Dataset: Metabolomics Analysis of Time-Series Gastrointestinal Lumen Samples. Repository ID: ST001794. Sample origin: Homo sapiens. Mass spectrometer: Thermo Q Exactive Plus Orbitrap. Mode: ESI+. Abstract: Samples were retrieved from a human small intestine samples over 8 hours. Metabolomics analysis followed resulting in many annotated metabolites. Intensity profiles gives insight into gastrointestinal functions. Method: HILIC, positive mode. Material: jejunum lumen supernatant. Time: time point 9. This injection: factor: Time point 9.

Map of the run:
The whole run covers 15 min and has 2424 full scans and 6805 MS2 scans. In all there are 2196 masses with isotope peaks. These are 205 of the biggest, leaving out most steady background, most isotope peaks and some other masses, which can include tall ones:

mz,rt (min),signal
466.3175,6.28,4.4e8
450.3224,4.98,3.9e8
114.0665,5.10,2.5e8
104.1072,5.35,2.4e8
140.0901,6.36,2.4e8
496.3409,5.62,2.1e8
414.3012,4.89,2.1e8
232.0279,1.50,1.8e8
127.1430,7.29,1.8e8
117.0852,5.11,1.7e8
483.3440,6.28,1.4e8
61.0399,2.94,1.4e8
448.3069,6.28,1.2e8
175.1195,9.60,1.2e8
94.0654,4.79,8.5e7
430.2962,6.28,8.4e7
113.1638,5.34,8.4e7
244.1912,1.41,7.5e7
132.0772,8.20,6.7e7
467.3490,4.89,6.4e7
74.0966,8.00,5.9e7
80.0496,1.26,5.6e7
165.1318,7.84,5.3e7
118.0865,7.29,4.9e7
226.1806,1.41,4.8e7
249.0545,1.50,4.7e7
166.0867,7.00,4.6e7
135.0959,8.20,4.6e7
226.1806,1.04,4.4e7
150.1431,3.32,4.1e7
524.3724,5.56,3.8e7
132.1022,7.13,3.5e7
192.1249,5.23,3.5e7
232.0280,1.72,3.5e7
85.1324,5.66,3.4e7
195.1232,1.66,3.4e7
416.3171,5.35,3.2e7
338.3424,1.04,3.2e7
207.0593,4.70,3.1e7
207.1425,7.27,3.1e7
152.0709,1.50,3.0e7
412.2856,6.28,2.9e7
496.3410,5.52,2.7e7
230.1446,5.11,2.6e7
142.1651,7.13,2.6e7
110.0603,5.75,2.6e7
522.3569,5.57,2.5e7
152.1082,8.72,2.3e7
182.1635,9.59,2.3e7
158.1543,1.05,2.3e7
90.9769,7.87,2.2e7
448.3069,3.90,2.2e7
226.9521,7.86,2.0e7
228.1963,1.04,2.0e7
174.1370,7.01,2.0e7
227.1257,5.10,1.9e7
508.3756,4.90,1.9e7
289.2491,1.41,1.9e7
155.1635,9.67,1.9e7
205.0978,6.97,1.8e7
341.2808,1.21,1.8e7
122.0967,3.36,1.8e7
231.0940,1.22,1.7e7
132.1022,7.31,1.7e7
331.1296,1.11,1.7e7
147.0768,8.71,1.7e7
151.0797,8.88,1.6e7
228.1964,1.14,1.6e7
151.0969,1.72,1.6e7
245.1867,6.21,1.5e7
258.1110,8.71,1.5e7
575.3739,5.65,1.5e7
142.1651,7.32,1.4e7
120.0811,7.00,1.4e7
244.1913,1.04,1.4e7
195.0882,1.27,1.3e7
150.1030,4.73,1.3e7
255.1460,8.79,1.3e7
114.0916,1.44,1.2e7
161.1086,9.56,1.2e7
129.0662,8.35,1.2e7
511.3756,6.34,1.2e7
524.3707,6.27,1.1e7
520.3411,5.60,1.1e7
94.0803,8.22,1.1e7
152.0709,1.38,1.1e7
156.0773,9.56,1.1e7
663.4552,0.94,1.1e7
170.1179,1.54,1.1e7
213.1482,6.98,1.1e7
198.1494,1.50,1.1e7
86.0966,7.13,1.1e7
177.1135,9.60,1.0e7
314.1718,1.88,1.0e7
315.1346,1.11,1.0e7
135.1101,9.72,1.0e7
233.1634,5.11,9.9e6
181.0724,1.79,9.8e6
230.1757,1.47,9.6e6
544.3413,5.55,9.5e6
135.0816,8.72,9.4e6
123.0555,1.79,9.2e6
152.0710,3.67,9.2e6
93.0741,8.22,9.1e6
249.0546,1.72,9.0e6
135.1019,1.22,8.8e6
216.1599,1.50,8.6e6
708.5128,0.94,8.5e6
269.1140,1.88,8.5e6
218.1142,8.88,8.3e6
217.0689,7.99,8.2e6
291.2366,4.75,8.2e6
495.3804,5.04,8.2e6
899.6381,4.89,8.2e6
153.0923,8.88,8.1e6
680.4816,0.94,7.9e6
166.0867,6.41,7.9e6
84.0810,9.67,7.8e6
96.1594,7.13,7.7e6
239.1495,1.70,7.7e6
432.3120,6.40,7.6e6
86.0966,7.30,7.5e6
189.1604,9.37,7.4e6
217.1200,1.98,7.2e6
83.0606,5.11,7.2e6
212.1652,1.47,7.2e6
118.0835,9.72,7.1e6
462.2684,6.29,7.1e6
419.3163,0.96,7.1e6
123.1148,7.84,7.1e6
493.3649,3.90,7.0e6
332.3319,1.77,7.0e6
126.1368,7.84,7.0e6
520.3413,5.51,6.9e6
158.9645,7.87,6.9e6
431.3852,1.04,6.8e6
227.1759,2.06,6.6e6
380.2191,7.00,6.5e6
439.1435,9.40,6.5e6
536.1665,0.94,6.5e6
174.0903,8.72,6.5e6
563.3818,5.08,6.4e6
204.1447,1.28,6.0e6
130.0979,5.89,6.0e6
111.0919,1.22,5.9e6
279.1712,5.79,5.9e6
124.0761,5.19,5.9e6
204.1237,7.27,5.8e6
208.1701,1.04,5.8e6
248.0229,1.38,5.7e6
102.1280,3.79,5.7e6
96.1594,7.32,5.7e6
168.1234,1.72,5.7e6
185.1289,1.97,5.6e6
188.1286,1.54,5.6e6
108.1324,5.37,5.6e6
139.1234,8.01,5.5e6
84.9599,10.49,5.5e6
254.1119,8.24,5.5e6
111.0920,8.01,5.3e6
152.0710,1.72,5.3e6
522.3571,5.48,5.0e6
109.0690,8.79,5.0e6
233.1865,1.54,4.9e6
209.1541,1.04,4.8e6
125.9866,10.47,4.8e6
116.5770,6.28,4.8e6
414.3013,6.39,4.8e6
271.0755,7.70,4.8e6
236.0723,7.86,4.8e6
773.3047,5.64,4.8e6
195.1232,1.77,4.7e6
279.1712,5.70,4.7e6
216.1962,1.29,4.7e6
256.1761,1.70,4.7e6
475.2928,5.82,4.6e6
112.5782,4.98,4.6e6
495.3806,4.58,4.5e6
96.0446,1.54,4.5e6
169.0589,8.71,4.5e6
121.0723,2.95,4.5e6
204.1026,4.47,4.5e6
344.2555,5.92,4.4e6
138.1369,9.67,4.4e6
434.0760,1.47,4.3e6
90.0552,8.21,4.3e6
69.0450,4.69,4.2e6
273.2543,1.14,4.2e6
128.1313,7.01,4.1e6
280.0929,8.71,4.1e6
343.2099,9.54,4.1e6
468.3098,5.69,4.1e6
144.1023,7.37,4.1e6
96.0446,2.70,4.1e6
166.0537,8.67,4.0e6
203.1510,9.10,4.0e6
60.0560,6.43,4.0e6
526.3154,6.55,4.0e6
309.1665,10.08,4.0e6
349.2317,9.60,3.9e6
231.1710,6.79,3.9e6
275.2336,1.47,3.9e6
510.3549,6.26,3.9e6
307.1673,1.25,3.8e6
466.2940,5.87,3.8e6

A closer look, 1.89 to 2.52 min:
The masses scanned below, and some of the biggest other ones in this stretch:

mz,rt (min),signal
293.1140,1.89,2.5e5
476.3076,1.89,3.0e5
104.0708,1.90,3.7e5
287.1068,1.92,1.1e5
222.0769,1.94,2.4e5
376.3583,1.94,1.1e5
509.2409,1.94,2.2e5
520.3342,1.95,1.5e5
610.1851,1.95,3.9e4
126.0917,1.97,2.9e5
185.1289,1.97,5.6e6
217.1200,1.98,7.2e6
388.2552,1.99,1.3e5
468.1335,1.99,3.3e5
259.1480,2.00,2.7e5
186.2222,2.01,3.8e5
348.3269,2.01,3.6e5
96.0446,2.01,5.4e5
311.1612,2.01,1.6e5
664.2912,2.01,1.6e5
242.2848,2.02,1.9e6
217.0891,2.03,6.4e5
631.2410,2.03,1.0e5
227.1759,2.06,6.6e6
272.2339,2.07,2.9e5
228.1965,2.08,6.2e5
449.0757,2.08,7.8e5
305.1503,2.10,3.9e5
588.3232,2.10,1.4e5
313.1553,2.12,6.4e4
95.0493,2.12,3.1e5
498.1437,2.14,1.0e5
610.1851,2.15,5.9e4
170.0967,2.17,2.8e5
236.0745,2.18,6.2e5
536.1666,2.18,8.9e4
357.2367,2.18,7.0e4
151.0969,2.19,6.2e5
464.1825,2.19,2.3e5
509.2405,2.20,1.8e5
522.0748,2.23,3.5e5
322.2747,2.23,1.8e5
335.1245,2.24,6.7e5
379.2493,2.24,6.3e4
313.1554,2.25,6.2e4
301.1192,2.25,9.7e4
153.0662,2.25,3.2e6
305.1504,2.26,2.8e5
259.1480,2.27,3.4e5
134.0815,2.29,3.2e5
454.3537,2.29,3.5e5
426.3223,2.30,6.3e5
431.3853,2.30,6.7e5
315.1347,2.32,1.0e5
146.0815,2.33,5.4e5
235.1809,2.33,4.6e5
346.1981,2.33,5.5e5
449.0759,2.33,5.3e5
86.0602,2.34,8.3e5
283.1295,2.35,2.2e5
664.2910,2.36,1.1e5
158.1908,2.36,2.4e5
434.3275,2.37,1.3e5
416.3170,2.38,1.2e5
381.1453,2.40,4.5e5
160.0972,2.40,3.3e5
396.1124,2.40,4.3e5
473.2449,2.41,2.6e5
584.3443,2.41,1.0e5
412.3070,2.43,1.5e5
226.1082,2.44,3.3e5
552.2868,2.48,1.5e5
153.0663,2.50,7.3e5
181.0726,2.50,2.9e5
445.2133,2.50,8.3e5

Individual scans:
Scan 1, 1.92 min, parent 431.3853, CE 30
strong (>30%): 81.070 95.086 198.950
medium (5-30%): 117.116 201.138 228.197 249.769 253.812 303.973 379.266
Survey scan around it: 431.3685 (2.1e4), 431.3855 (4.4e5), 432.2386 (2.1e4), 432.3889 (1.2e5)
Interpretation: Ion formula probably C24H51N2O4+. This scan alone may not settle the call. Some main peaks are unassigned, so the spectrum may be mixed.

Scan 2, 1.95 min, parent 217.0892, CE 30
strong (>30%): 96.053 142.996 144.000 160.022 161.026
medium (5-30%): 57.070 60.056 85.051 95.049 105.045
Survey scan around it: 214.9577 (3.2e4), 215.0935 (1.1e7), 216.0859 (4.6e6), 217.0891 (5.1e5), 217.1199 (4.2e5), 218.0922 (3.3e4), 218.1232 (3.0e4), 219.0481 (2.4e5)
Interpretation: Reads as magnesium adduct ion (MgC4H16N3O4Na+). (p = 0.55)

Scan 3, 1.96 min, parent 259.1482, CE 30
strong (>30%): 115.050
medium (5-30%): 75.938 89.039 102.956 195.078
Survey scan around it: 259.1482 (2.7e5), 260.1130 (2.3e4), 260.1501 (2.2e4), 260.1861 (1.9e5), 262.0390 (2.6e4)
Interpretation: Ion formula probably C12H23N2O2S+. This scan alone may not settle the call. (p = 0.72).
Peak formulas, by exact mass:
  115.050: C4H7N2O2+
  89.039: C7H5+

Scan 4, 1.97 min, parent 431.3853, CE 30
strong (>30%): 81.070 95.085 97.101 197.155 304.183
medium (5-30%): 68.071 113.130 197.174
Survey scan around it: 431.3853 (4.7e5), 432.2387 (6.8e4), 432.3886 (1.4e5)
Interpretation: Ion formula probably C24H51N2O4+. This scan alone may not settle the call. (p = 0.69).
Peak formulas, by exact mass:
  197.155: C12H21O2+
  97.101: C7H13+
  95.085: C7H11+
  81.070: C6H9+

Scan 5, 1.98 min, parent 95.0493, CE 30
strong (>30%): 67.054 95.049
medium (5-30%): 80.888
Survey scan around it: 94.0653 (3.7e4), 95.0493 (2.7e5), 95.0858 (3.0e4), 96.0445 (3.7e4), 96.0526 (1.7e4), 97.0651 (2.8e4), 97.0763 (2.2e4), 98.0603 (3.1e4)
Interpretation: The ion is C6H7O+. This scan alone may not settle the call. (p = 0.92).
Peak formulas, by exact mass:
  95.049: precursor
  67.054: C5H7+ (loss of CO)

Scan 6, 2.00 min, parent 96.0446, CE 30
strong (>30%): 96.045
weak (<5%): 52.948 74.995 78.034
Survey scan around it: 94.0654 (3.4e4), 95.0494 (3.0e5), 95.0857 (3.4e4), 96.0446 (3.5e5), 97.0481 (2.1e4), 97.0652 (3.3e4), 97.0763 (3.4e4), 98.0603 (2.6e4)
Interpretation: Ion C5H6NO+, likely [M+H]+ of C5H5NO; structure open. (p = 0.77).
Chance of each structure for C5H5NO [M+H]+:
  Pyridine-N-oxide, [O-][n+]1ccccc1, p=0.33
  2-Pyridone, O=c1cccc[nH]1, p=0.07
  4-Pyridinol, O=c1cc[nH]cc1, p=0.05
  other, p=0.55
Peak formulas, by exact mass:
  96.045: precursor
  78.034: C5H4N+ (loss of H2O)

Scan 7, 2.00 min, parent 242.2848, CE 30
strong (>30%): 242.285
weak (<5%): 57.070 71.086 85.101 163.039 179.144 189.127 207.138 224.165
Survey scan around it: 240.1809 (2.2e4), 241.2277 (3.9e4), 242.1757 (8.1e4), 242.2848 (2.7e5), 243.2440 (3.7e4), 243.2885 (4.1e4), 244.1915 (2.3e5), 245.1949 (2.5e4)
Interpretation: The ion is C16H36N+.

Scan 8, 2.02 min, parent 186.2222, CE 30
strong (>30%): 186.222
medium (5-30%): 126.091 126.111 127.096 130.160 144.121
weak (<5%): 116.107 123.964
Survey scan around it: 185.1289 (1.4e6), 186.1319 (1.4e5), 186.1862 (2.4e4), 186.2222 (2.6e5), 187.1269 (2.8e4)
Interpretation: Ion formula probably C12H28N+.

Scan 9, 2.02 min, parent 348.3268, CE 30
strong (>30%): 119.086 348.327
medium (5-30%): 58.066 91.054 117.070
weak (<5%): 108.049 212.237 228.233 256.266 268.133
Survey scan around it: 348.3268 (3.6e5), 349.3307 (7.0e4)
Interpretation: The ion is C23H42NO+. This scan alone may not settle the call. (p = 0.98).
Peak formulas, by exact mass:
  348.327: precursor
  228.233: C14H30NO+
  212.237: C14H30N+
  119.086: C9H11+
  117.070: C9H9+
  91.054: C7H7+
  58.066: C3H8N+

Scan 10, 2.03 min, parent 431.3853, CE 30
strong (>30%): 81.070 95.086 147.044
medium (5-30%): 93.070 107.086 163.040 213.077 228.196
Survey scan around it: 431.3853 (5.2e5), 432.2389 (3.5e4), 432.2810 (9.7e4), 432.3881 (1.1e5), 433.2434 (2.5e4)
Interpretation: Ion formula probably C24H51N2O4+. This scan alone may not settle the call. (p = 0.69).
Peak formulas, by exact mass:
  228.196: C13H26NO2+
  107.086: C8H11+
  95.086: C7H11+
  93.070: C7H9+
  81.070: C6H9+

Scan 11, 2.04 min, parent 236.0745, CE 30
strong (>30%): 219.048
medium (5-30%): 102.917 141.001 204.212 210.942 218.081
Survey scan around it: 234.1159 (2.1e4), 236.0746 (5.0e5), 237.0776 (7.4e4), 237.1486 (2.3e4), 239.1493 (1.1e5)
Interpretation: [M+NH4]+ of C12H10O2S, probably Diphenylsulfone, O=S(=O)(c1ccccc1)c1ccccc1. (p = 0.87).
Chance of each structure for C12H10O2S [M+NH4]+:
  Diphenylsulfone, O=S(=O)(c1ccccc1)c1ccccc1, p=0.87
  other, p=0.13
Peak formulas, by exact mass:
  219.048: C12H11O2S+ (loss of NH3)
  141.001: C6H5O2S+ from *S(=O)(=O)c1ccccc1

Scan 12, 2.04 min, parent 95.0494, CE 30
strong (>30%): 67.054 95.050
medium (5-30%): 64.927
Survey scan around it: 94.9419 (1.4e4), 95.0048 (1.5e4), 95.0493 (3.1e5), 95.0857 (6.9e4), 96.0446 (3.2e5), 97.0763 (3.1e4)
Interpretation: The ion is C6H7O+. This scan alone may not settle the call. (p = 0.91).
Peak formulas, by exact mass:
  95.050: precursor
  67.054: C5H7+ (loss of CO)

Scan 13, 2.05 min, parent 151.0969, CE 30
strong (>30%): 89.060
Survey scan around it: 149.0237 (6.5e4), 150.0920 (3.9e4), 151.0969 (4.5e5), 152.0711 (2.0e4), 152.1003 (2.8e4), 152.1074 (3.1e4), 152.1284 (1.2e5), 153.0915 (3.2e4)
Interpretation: Ion C6H15O4+, likely [M+H]+ of C6H14O4; structure open. (p = 0.75).
Chance of each structure for C6H14O4 [M+H]+:
  Triethylene glycol, OCCOCCOCCO, p=0.41
  other, p=0.59
Peak formulas, by exact mass:
  89.060: C4H9O2+ (loss of C2H6O2)

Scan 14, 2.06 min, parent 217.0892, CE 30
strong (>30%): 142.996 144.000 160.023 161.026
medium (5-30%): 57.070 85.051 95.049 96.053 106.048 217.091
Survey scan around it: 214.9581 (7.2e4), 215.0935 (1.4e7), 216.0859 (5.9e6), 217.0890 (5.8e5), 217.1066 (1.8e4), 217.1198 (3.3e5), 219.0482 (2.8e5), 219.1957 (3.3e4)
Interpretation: Reads as magnesium adduct ion (MgC4H16N3O4Na+). (p = 0.55)

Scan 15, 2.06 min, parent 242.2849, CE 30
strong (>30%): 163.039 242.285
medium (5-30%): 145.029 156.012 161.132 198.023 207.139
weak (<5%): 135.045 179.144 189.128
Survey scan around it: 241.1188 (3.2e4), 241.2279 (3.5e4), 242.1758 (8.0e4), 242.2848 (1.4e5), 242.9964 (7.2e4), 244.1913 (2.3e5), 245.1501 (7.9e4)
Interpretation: The ion is C16H36N+. This scan alone may not settle the call.

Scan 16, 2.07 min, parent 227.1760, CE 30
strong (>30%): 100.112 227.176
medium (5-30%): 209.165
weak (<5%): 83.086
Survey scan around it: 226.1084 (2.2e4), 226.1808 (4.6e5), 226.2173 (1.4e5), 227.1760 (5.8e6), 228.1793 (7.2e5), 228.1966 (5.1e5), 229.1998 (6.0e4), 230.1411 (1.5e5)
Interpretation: The ion is C12H23N2O2+. (p = 1.00).
Peak formulas, by exact mass:
  227.176: precursor
  209.165: C12H21N2O+ (loss of H2O)
  100.112: C6H14N+
  83.086: C6H11+

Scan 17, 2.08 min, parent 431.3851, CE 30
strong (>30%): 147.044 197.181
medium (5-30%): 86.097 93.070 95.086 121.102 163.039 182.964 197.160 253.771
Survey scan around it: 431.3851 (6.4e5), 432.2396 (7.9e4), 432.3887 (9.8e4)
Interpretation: Ion formula probably C24H51N2O4+. This scan alone may not settle the call.

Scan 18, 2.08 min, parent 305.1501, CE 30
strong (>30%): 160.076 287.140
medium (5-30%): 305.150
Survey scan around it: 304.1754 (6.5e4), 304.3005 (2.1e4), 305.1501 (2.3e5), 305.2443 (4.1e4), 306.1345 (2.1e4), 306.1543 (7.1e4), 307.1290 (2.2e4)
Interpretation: Ion C16H21N2O4+, likely [M+H]+ of C16H20N2O4; structure open. (p = 0.98).
Chance of each structure for C16H20N2O4 [M+H]+:
  O=C(O)CCCCC(=O)NCCc1c[nH]c2ccc(O)cc12 (in silico), p=0.20
  other, p=0.80
Peak formulas, by exact mass:
  305.150: precursor
  287.140: C16H19N2O3+ (loss of H2O)
  160.076: C10H10NO+

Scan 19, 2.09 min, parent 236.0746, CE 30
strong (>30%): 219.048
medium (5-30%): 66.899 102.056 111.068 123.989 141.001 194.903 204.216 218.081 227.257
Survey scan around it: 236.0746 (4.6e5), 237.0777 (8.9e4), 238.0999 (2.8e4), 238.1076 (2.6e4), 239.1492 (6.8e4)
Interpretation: Ion formula probably C12H14NO2S+. (p = 0.65).
Peak formulas, by exact mass:
  219.048: C12H11O2S+ (loss of NH3)
  141.001: C6H5O2S+ (loss of C6H9N)
  102.056: C4H8NO2+

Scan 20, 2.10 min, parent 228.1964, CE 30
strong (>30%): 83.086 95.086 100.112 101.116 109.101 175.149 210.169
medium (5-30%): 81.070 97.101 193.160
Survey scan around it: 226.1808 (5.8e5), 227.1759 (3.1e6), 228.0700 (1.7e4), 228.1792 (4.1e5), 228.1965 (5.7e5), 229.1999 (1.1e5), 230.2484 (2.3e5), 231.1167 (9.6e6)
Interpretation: [M+H]+ of C13H25NO2; a weak lead is 13-aminotridec-8-enoic acid, NCCCCC=CCCCCCCC(=O)O or something close to it. (p = 0.66).
Peak formulas, by exact mass:
  193.160: C13H21O+ (loss of H2O + NH3)
  175.149: C13H19+ (loss of 2 H2O + NH3)
  109.101: C8H13+
  100.112: C6H14N+
  97.101: C7H13+
  95.086: C7H11+
  83.086: C6H11+
  81.070: C6H9+

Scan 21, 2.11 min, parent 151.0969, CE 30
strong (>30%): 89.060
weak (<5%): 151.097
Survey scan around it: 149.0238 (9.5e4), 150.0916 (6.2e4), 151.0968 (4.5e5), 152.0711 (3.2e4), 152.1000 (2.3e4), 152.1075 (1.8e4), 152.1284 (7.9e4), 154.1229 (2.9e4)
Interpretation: [M+H]+ of C6H14O4, probably Triethylene glycol, OCCOCCOCCO. (p = 0.81). Likely class: Organooxygen compounds.
Chance of each structure for C6H14O4 [M+H]+:
  Triethylene glycol, OCCOCCOCCO, p=0.81
  other, p=0.19
Peak formulas, by exact mass:
  151.097: precursor
  89.060: C4H9O2+ from *CCOCCO

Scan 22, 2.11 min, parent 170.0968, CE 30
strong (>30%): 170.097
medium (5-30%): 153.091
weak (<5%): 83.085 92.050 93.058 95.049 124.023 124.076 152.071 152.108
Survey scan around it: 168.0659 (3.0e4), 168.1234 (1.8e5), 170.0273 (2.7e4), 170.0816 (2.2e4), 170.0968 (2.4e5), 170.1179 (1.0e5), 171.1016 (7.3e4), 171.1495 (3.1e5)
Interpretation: The ion is C12H12N+.

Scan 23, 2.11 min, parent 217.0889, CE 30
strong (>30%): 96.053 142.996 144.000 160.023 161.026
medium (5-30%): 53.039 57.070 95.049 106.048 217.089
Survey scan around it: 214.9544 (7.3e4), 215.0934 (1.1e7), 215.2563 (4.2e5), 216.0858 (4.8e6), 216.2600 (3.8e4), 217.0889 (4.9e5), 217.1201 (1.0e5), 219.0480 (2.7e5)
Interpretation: Reads as magnesium adduct ion (MgC4H16N3O4Na+). (p = 0.55)

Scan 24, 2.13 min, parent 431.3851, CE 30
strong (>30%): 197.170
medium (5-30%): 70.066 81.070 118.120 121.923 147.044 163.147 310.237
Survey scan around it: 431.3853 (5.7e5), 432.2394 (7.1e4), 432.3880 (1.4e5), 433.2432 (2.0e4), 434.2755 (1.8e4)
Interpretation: Ion formula probably C24H51N2O4+. This scan alone may not settle the call. Some main peaks are unassigned, so the spectrum may be mixed.

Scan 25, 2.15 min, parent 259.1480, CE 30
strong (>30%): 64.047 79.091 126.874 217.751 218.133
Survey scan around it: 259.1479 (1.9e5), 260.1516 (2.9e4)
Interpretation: Ion formula probably C12H23N2O2S+. This scan alone may not settle the call. Some main peaks are unassigned, so the spectrum may be mixed.

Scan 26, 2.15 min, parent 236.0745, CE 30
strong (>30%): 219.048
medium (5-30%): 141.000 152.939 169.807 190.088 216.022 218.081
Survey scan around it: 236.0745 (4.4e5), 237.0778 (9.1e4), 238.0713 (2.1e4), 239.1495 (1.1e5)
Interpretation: [M+NH4]+ of C12H10O2S, probably Diphenylsulfone, O=S(=O)(c1ccccc1)c1ccccc1. (p = 0.89).
Chance of each structure for C12H10O2S [M+NH4]+:
  Diphenylsulfone, O=S(=O)(c1ccccc1)c1ccccc1, p=0.89
  other, p=0.11
Peak formulas, by exact mass:
  219.048: C12H11O2S+ (loss of NH3)
  190.088: C11H12NO2+ (loss of CH2S)
  141.000: C6H5O2S+ from *S(=O)(=O)c1ccccc1

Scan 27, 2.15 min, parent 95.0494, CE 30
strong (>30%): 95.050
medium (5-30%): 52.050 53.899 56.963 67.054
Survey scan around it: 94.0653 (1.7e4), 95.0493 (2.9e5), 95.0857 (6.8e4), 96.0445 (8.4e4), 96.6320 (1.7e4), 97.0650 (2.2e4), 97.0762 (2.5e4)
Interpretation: Ion formula probably C6H7O+.

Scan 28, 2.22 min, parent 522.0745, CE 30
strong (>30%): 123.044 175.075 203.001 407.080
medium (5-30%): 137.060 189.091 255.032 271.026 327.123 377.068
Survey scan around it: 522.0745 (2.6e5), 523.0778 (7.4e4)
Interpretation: Ion C19H24NO12S2+, likely [M+NH4]+ of C19H20O12S2; structure open. (p = 0.96).
Chance of each structure for C19H20O12S2 [M+NH4]+:
  COc1cc(C2OCC3C(c4ccc(OS(=O)(=O)O)c(O)c4)OCC23)ccc1OS(=O)(=O)O (in silico), p=0.09
  COc1cc(C2OCC3C(c4ccc(O)c(OS(=O)(=O)O)c4)OCC23)ccc1OS(=O)(=O)O (in silico), p=0.06
  other, p=0.85
Peak formulas, by exact mass:
  271.026: C15H11OS2+
  203.001: C7H7O5S+
  189.091: C12H13O2+
  175.075: C11H11O2+
  137.060: C8H9O2+
  123.044: C7H7O2+

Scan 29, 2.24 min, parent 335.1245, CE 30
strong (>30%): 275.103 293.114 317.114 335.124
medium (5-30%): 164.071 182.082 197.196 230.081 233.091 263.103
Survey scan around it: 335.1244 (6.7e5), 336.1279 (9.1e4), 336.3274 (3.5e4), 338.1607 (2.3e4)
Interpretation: The ion is C16H19N2O6+. (p = 0.99).
Peak formulas, by exact mass:
  335.124: precursor
  317.114: C16H17N2O5+ (loss of H2O)
  293.114: C14H17N2O5+ (loss of C2H2O)
  275.103: C14H15N2O4+ (loss of C2H4O2)
  263.103: C13H15N2O4+ (loss of C3H4O2)
  182.082: C9H12NO3+
  164.071: C9H10NO2+

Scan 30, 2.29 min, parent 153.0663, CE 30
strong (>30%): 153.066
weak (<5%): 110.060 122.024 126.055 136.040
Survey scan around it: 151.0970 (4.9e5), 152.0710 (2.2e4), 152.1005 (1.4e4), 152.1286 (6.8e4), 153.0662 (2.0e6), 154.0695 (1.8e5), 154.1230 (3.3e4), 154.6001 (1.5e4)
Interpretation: N1-Methyl-2-pyridone-5-carboxamide, Cn1cc(C(N)=O)ccc1=O; C7H8N2O2, [M+H]+. No standard was run. (p = 0.94).
Chance of each structure for C7H8N2O2 [M+H]+:
  N1-Methyl-2-pyridone-5-carboxamide, Cn1cc(C(N)=O)ccc1=O, p=0.94
  other, p=0.06
Peak formulas, by exact mass:
  153.066: precursor
  136.040: C7H6NO2+ (loss of NH3)
  126.055: C6H8NO2+ (loss of HCN)
  122.024: C6H4NO2+ (loss of CH5N)
  110.060: C6H8NO+ (loss of HNCO)

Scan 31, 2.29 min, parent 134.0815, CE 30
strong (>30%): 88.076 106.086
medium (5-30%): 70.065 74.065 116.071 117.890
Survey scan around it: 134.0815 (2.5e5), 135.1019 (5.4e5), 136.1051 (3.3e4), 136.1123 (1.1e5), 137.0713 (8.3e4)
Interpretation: N,N-Bis(2-hydroxyethyl)formamide, O=CN(CCO)CCO or a close isomer (C5H11NO3, [M+H]+). (p = 0.96).
Chance of each structure for C5H11NO3 [M+H]+:
  N,N-Bis(2-hydroxyethyl)formamide, O=CN(CCO)CCO, p=0.29
  other, p=0.71
Peak formulas, by exact mass:
  116.071: C5H10NO2+ (loss of H2O)
  106.086: C4H12NO2+ (loss of CO)
  88.076: C4H10NO+ (loss of CH2O2)
  70.065: C4H8N+ (loss of CH2O2 + H2O)

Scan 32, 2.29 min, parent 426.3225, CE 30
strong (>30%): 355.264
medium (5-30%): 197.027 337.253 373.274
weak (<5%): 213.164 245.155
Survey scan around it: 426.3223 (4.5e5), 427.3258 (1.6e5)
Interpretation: cholic acid, C24H40O5, [M+NH4]+, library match (level 2). SMILES CC(CCC(=O)O)C1CCC2C3C(O)CC4CC(O)CCC4(C)C3CC(O)C12C.
Peak formulas, by exact mass:
  373.274: C24H37O3+ (loss of 2 H2O + NH3)
  355.264: C24H35O2+
  337.253: C24H33O+
  213.164: C16H21+

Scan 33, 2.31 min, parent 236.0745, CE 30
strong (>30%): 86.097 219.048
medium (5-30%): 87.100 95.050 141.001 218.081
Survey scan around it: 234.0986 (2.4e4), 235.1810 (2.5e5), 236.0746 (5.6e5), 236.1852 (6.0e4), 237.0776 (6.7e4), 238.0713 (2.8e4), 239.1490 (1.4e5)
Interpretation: Diphenylsulfone, O=S(=O)(c1ccccc1)c1ccccc1; C12H10O2S, [M+NH4]+. No standard was run. (p = 0.91). Likely class: Benzene and substituted derivatives.
Chance of each structure for C12H10O2S [M+NH4]+:
  Diphenylsulfone, O=S(=O)(c1ccccc1)c1ccccc1, p=0.91
  other, p=0.09
Peak formulas, by exact mass:
  219.048: C12H11O2S+ (loss of NH3)
  141.001: C6H5O2S+ from *S(=O)(=O)c1ccccc1
  95.050: C6H7O+

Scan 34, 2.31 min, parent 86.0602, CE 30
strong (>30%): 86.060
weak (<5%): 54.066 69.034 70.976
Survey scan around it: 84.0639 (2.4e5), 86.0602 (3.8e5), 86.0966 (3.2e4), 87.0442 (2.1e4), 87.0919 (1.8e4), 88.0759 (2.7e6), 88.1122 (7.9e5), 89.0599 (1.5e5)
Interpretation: The ion is C4H8NO+. (p = 0.98).
Peak formulas, by exact mass:
  86.060: precursor
  69.034: C4H5O+ (loss of NH3)

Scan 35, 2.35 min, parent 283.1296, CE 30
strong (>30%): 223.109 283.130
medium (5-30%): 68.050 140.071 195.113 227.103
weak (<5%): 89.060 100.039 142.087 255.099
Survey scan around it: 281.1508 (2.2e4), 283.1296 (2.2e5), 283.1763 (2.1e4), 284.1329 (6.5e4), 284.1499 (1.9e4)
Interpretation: The ion is C13H19N2O5+. (p = 0.98).
Peak formulas, by exact mass:
  283.130: precursor
  255.099: C11H15N2O5+ (loss of C2H4)
  227.103: C10H15N2O4+ (loss of C3H4O)
  223.109: C11H15N2O3+ (loss of C2H4O2)
  195.113: C10H15N2O2+ (loss of C3H4O3)
  142.087: C7H12NO2+
  140.071: C7H10NO2+
  100.039: C4H6NO2+
  89.060: C4H9O2+
  68.050: C4H6N+

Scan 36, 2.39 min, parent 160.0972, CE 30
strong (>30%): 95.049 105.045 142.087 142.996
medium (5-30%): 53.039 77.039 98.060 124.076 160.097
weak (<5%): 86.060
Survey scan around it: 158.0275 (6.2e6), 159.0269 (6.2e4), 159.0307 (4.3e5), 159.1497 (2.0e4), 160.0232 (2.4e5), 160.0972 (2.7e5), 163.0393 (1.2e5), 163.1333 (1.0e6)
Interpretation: Ion C7H14NO3+, likely [M+H]+ of C7H13NO3; structure open. (p = 0.91).
Chance of each structure for C7H13NO3 [M+H]+:
  calystegine A3, OC1CC2CCC(O)(N2)C1O, p=0.13
  8-azabicyclo[3.2.1]octane-1,2,7-triol, OC1CCC2CC(O)C1(O)N2, p=0.08
  other, p=0.79
Peak formulas, by exact mass:
  160.097: precursor
  142.087: C7H12NO2+ (loss of H2O)
  124.076: C7H10NO+ (loss of 2 H2O)
  98.060: C5H8NO+ (loss of C2H6O2)
  95.049: C6H7O+
  86.060: C4H8NO+ (loss of C3H6O2)
  77.039: C6H5+
  53.039: C4H5+

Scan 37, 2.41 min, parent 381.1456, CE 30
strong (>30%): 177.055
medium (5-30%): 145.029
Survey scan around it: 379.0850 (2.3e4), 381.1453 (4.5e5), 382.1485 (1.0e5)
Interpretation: Tentatively COc1cc(C=CC(=O)NC(Cc2c[nH]c3ccccc23)C(=O)O)ccc1O (C21H20N2O5, [M+H]+). (p = 0.50).
Chance of each structure for C21H20N2O5 [M+H]+:
  COc1cc(C=CC(=O)NC(Cc2c[nH]c3ccccc23)C(=O)O)ccc1O, p=0.50
  COc1cc(C=CC(=O)OC(=O)C(N)Cc2c[nH]c3ccccc23)ccc1O (in silico), p=0.04
  other, p=0.46
Peak formulas, by exact mass:
  177.055: C10H9O3+
  145.029: C9H5O2+

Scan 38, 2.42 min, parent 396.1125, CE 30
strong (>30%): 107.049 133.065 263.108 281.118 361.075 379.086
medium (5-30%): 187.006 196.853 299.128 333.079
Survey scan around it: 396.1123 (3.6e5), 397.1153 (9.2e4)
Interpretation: [M+NH4]+ of C18H18O7S; a weak lead is Enterolactone 3''-sulfate, O=C1OCC(Cc2cccc(OS(=O)(=O)O)c2)C1Cc1cccc(O)c1 or something close to it. (p = 0.53).
Peak formulas, by exact mass:
  379.086: C18H19O7S+ (loss of NH3)
  361.075: C18H17O6S+ (loss of H2O + NH3)
  333.079: C17H17O5S+ (loss of CH5NO2)
  299.128: C18H19O4+ (loss of H3NO3S)
  187.006: C7H7O4S+
  133.065: C9H9O+
  107.049: C7H7O+

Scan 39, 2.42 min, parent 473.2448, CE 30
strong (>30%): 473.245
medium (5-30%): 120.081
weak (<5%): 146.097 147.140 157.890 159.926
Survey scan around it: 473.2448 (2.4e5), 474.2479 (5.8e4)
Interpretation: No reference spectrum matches. Formula candidates: C29H33N2O4+, score 0.43. Small ions: 146.097 C10H12N+, 120.081 C8H10N+.

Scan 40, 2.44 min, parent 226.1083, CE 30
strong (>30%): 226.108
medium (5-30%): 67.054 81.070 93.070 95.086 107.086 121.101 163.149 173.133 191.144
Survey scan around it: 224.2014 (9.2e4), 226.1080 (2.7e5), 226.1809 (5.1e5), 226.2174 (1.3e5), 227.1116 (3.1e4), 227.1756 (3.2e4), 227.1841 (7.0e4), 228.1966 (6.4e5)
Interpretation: The ion is C11H16NO4+. (p = 0.92) The spectrum may be mixed.
Peak formulas, by exact mass:
  226.108: precursor
  121.101: C9H13+
  107.086: C8H11+
  95.086: C7H11+
  93.070: C7H9+
  81.070: C6H9+
  67.054: C5H7+

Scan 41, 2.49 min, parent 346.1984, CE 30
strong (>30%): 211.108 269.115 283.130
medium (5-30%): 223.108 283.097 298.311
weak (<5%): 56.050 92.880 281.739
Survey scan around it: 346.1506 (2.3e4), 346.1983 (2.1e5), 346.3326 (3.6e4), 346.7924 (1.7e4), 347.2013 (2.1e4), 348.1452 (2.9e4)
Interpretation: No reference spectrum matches. Formula candidates: C15H28N3O6+, score 0.79. Top candidate: [M+H]+ of C15H27N3O6. If C15H28N3O6+: peaks explained: 283.130 C13H19N2O5+, 269.115 C12H17N2O5+, 211.108 C10H15N2O3+, 56.050 C3H6N+.

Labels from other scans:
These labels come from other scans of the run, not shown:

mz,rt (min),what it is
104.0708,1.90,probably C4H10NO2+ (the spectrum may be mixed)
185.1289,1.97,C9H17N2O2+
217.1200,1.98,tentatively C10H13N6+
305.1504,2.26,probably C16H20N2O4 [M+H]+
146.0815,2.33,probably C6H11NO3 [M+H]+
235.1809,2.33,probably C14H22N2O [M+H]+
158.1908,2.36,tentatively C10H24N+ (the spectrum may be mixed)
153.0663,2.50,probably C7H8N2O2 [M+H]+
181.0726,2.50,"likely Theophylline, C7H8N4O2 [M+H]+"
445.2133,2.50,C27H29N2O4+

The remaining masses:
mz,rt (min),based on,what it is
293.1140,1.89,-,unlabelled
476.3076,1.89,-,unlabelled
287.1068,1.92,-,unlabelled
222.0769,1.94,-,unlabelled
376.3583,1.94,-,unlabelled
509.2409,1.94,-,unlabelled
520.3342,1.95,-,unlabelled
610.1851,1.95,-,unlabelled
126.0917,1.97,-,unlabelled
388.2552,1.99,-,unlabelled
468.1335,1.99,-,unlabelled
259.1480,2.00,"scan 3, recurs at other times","tentatively C12H23N2O2S+ (perhaps background, or a peak's tail)"
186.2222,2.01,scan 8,tentatively C12H28N+
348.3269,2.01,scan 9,probably C23H42NO+
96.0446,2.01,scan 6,probably C5H5NO [M+H]+
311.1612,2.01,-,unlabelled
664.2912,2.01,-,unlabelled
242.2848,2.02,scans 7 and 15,probably C16H36N+
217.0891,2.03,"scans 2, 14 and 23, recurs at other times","probably a magnesium adduct ion (perhaps background, or a peak's tail)"
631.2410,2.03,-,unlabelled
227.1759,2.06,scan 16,C12H23N2O2+
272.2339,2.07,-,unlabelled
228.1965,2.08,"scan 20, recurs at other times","tentatively 13-aminotridec-8-enoic acid or an isomer, C13H25NO2 [M+H]+ (perhaps background, or a peak's tail)"
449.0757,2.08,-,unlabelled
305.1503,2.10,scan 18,probably C16H20N2O4 [M+H]+
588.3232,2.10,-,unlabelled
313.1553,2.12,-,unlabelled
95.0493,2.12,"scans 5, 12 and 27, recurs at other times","probably C6H7O+ (perhaps background, or a peak's tail)"
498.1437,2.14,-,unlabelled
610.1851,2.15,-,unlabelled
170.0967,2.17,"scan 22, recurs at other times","probably C12H12N+ (perhaps background, or a peak's tail)"
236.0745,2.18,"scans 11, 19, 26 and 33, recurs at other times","likely Diphenylsulfone, C12H10O2S [M+NH4]+, usually a lab contaminant (perhaps background, or a peak's tail)"
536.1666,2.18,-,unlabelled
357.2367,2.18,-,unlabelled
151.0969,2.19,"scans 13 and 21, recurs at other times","likely Triethylene glycol, C6H14O4 [M+H]+, usually a lab contaminant (perhaps background, or a peak's tail)"
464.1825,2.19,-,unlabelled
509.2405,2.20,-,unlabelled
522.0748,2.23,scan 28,probably C19H20O12S2 [M+NH4]+
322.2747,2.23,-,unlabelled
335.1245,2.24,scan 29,C16H19N2O6+
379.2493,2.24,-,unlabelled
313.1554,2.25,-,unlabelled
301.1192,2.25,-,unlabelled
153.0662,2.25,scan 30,"N1-Methyl-2-pyridone-5-carboxamide, C7H8N2O2 [M+H]+"
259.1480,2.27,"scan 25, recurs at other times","tentatively C12H23N2O2S+ (the spectrum may be mixed) (perhaps background, or a peak's tail)"
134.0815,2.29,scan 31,"N,N-Bis(2-hydroxyethyl)formamide or an isomer, C5H11NO3 [M+H]+, usually a lab contaminant"
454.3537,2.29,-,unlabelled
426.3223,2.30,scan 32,"putatively cholic acid, C24H40O5 [M+NH4]+"
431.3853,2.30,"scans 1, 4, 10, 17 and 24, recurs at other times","tentatively C24H51N2O4+ (the spectrum may be mixed) (perhaps background, or a peak's tail)"
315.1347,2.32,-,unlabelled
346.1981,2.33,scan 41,unlabelled
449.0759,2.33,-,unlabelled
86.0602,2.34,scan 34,C4H8NO+
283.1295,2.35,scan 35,C13H19N2O5+
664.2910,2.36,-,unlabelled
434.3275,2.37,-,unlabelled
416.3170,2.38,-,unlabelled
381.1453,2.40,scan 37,"tentatively COc1cc(C=CC(=O)NC(Cc2c[nH]c3ccccc23)C(=O)O)ccc1O, C21H20N2O5 [M+H]+"
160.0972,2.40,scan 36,probably C7H13NO3 [M+H]+
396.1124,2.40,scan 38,"tentatively Enterolactone 3''-sulfate or an isomer, C18H18O7S [M+NH4]+"
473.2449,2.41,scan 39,unlabelled
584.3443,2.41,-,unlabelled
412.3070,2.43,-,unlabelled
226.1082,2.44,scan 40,C11H16NO4+ (the spectrum may be mixed)
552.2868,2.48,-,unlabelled